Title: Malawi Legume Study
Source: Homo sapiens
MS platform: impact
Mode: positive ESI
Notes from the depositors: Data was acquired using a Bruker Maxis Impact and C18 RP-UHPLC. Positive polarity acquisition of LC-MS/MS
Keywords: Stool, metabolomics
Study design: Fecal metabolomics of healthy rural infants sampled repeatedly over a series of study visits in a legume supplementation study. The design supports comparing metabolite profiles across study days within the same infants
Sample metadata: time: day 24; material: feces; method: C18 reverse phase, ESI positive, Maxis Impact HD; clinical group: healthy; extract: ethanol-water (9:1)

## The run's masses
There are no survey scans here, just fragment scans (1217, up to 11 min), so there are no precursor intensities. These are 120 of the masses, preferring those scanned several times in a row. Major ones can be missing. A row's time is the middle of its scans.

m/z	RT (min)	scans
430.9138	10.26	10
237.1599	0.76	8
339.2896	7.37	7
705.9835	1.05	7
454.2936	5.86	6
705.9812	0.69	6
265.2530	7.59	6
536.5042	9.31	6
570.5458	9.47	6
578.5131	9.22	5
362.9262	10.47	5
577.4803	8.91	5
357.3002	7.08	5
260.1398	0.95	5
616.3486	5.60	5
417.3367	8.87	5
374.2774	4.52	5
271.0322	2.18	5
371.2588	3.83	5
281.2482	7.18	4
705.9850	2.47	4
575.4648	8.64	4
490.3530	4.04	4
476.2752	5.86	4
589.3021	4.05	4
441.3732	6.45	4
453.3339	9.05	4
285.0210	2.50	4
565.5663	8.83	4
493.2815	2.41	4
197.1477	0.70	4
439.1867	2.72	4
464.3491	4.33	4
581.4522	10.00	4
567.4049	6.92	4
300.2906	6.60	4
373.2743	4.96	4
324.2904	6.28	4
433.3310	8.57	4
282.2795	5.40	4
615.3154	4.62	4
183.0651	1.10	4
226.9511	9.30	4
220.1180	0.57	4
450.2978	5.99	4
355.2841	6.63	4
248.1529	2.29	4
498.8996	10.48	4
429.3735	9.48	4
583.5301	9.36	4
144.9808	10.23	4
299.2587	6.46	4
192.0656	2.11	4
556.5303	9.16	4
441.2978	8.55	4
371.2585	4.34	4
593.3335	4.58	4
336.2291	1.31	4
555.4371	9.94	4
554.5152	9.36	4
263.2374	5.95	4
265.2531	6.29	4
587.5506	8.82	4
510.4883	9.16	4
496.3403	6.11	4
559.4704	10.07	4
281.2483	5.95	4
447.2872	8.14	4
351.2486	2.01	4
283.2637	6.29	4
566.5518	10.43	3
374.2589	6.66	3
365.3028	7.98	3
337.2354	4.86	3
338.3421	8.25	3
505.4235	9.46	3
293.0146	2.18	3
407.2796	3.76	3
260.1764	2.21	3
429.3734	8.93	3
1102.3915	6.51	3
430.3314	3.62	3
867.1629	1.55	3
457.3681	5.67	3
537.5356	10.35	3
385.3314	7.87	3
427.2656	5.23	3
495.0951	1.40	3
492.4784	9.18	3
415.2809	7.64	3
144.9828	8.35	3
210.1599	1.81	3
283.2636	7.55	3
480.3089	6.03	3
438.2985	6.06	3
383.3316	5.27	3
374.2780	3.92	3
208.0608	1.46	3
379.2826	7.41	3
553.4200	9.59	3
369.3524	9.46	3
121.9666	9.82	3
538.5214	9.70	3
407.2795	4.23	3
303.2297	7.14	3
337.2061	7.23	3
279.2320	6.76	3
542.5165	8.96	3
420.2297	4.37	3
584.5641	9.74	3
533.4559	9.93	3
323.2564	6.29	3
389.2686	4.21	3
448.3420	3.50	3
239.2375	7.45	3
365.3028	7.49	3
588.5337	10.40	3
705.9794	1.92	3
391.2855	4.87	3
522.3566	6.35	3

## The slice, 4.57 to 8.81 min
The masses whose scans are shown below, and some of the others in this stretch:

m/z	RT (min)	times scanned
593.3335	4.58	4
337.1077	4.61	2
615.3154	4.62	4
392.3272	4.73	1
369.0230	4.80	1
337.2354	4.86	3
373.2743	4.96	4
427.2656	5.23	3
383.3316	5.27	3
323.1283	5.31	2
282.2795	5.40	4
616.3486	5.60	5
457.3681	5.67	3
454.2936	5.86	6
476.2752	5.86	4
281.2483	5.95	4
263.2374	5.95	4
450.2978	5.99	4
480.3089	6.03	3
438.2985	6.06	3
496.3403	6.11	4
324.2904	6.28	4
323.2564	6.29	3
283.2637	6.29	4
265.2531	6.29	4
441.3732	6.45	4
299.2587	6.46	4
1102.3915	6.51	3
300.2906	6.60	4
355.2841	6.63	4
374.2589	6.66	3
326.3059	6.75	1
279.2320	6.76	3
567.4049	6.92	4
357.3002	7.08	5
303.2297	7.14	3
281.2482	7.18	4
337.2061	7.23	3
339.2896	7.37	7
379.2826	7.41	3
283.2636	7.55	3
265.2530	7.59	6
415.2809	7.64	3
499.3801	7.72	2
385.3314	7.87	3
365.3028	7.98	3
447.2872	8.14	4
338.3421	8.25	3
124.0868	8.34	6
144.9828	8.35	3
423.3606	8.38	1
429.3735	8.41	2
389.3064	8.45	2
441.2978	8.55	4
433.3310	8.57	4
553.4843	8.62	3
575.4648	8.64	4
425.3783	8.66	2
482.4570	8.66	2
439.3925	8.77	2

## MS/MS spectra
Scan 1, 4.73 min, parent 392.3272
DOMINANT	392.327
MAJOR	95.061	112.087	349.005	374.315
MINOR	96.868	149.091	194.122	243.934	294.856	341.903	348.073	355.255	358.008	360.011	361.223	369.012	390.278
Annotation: Ion formula probably C23H42N3O2+.

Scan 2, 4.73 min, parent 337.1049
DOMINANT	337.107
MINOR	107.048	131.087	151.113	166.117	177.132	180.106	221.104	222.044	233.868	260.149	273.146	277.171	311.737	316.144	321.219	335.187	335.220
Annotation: Composition C18H18NaO5+; not identified further. Another ion of the same compound would help confirm this.

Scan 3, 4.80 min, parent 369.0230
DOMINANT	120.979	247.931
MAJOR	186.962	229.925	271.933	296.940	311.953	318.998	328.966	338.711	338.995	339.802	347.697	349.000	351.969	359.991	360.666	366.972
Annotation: Likely inorganic or metal-containing ion.

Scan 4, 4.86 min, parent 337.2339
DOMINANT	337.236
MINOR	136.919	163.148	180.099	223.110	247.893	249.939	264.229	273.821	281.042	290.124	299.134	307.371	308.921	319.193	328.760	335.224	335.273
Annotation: Ion formula probably C18H34NaO4+. Another ion of the same compound would help confirm this.

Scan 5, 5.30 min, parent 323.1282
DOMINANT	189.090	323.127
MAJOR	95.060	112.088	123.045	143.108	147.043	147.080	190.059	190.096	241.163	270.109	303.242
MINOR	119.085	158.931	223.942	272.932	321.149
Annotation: Low-mass fragments fit 123.045 C7H7O2+, 119.085 C9H11+, 95.060 C5H7N2+. No formula scored well. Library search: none.

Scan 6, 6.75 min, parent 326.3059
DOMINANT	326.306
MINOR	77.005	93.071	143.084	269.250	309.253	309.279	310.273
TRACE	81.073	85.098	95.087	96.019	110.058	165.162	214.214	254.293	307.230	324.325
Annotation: Composition C20H40NO2+; not identified further.

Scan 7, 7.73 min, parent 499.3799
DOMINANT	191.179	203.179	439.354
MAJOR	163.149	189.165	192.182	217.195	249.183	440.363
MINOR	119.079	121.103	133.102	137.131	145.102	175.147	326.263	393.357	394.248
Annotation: Composition C32H51O4+; not identified further. This scan alone may not settle the call.
Annotated peaks: 440.363 = C30H48O2+•; 439.354 = C30H47O2+; 217.195 = C16H25+; 203.179 = C15H23+; 191.179 = C14H23+; 175.147 = C13H19+; 145.102 = C11H13+

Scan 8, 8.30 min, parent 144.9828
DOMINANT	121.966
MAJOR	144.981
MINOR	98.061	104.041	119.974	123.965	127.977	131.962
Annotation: Likely inorganic or metal-containing ion.

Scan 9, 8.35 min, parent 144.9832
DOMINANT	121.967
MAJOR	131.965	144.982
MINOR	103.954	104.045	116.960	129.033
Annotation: Ion formula probably C5H2N2NaS+. This scan alone may not settle the call. Some main peaks are unassigned, so the spectrum may be mixed.

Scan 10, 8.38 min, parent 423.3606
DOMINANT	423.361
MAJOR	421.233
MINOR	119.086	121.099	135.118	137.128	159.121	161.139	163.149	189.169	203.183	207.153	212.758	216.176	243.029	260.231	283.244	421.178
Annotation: Ion formula probably C30H47O+. This scan alone may not settle the call.

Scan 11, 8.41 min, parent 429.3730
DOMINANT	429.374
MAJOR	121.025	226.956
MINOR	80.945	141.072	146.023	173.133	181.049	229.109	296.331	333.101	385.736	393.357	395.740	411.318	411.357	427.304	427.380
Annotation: Ion formula probably C29H49O2+.

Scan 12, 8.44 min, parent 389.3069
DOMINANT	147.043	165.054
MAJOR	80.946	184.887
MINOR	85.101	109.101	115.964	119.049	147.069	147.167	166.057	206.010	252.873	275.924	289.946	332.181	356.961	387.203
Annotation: Ion formula probably C25H41O3+. This scan alone may not settle the call.
Annotated peaks: 165.054 = C9H9O3+; 147.043 = C9H7O2+; 119.049 = C8H7O+; 109.101 = C8H13+; 85.101 = C6H13+
Structure candidates for C25H40O3 [M+H]+, most likely first: 3-(2-hexadecoxyphenyl)prop-2-enoic acid, CCCCCCCCCCCCCCCCOc1ccccc1C=CC(=O)O: 0.11; Hexadecyl 3-(4-hydroxyphenyl)prop-2-enoate, CCCCCCCCCCCCCCCCOC(=O)C=Cc1ccc(O)cc1: 0.11; 3-(4-hexadecoxyphenyl)prop-2-enoic acid, CCCCCCCCCCCCCCCCOc1ccc(C=CC(=O)O)cc1: 0.07; something else: 0.71

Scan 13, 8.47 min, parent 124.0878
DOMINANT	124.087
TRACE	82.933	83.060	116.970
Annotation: Ion formula probably C6H10N3+. This scan alone may not settle the call.

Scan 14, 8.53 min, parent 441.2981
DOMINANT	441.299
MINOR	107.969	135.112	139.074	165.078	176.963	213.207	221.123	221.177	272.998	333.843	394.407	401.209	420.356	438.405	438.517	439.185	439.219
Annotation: Composition C26H42NaO4+; not identified further. Another ion of the same compound would help confirm this.

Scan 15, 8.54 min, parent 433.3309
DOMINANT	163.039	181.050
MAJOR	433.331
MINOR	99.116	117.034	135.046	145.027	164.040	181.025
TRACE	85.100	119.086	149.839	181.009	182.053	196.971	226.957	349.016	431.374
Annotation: Ion formula probably C27H45O4+. This scan alone may not settle the call.
Annotated peaks: 433.331 = C27H45O4+ (precursor); 181.050 = C9H9O4+; 163.039 = C9H7O3+; 117.034 = C8H5O+; 99.116 = C7H15+

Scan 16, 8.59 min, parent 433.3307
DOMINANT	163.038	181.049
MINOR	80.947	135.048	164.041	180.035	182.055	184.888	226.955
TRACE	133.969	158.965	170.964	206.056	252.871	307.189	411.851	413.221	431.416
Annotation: Ion formula probably C27H45O4+. This scan alone may not settle the call.
Annotated peaks: 181.049 = C9H9O4+; 163.038 = C9H7O3+

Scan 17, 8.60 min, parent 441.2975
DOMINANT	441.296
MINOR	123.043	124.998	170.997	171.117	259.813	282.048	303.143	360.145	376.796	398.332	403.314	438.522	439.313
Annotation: Composition C26H42NaO4+; not identified further. Another ion of the same compound would help confirm this.

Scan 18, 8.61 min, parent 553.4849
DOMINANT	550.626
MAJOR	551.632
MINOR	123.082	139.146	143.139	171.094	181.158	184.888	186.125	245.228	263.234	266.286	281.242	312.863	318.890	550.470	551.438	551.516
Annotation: No formula scored well. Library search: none.

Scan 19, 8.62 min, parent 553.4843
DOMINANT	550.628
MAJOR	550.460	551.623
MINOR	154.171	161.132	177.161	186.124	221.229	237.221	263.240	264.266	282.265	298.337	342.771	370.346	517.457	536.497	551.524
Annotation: Low-mass fragments fit 161.132 C12H17+. No formula scored well. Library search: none.

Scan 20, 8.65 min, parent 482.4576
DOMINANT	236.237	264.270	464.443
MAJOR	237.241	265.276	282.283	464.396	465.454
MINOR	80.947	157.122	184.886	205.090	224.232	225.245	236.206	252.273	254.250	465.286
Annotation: Ion formula probably C30H60NO3+. Another ion of the same compound would help confirm this.

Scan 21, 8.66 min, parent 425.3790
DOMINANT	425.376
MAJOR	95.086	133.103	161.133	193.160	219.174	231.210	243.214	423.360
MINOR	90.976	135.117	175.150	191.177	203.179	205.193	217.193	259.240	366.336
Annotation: Composition C30H49O+; not identified further.

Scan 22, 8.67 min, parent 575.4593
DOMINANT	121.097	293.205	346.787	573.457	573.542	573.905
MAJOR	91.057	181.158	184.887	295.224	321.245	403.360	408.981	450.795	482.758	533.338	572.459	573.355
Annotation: Low-mass fragments fit 121.097 C4H13N2O2+. No formula scored well. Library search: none.

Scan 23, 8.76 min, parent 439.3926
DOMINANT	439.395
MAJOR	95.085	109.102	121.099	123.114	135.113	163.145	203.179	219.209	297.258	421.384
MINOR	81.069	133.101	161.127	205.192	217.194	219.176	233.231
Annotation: Ion formula probably C31H51O+.

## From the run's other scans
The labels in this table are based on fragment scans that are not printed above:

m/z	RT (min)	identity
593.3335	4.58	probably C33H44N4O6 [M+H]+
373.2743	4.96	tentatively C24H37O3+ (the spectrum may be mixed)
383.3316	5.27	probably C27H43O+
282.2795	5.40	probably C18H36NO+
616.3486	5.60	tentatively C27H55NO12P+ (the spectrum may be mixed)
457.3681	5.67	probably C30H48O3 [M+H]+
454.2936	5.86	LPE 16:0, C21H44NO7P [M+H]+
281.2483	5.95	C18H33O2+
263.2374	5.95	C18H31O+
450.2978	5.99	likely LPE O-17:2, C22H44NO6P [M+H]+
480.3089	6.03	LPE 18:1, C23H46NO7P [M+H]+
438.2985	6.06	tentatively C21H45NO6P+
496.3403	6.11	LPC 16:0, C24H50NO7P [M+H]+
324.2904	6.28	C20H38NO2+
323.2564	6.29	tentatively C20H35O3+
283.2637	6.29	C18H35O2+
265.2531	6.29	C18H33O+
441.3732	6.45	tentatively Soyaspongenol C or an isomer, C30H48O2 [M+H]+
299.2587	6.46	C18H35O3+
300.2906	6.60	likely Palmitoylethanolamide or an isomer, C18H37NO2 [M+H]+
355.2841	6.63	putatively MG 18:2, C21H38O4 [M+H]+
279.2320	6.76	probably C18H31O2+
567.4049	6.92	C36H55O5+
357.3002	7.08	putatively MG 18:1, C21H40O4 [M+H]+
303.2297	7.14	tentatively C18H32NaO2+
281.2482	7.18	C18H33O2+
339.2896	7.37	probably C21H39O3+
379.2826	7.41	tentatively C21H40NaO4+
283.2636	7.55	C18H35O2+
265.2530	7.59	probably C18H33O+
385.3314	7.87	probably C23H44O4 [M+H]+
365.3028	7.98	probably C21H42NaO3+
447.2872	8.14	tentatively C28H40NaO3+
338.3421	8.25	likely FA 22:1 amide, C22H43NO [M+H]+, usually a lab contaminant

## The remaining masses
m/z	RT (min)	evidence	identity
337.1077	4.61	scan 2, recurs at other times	probably C18H18NaO5+ (perhaps background, or a peak's tail)
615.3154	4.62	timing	probably [M+Na]+ of the molecule that gives 593.3335 (C33H44N4O6)
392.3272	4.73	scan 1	tentatively C23H42N3O2+
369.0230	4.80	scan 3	probably an inorganic or metal-containing ion
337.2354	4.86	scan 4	tentatively C18H34NaO4+
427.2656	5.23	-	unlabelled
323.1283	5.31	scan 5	unlabelled
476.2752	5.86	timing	probably [M+Na]+ of the molecule that gives 454.2936 (LPE 16:0)
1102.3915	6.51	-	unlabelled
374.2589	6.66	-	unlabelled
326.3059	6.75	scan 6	probably C20H40NO2+
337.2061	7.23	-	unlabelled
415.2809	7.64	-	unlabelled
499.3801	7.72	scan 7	probably C32H51O4+
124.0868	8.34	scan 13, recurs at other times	tentatively C6H10N3+ (perhaps background, or a peak's tail)
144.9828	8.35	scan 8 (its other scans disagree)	probably an inorganic or metal-containing ion
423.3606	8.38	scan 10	tentatively C30H47O+
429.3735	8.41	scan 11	tentatively C29H49O2+
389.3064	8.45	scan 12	tentatively C25H41O3+
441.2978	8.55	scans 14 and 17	probably C26H42NaO4+
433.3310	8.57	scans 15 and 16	tentatively C27H45O4+
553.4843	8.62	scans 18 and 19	unlabelled
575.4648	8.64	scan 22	unlabelled
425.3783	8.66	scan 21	probably C30H49O+
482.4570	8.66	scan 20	tentatively C30H60NO3+
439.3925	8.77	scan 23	tentatively C31H51O+

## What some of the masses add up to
- At 4.58 min, 2 masses probably come from one molecule, C33H44N4O6: 593.3335 [M+H]+ and 615.3154 [M+Na]+.
- At 5.86 min, 2 masses probably come from one molecule, LPE 16:0 (C21H44NO7P): 454.2936 [M+H]+ and 476.2752 [M+Na]+.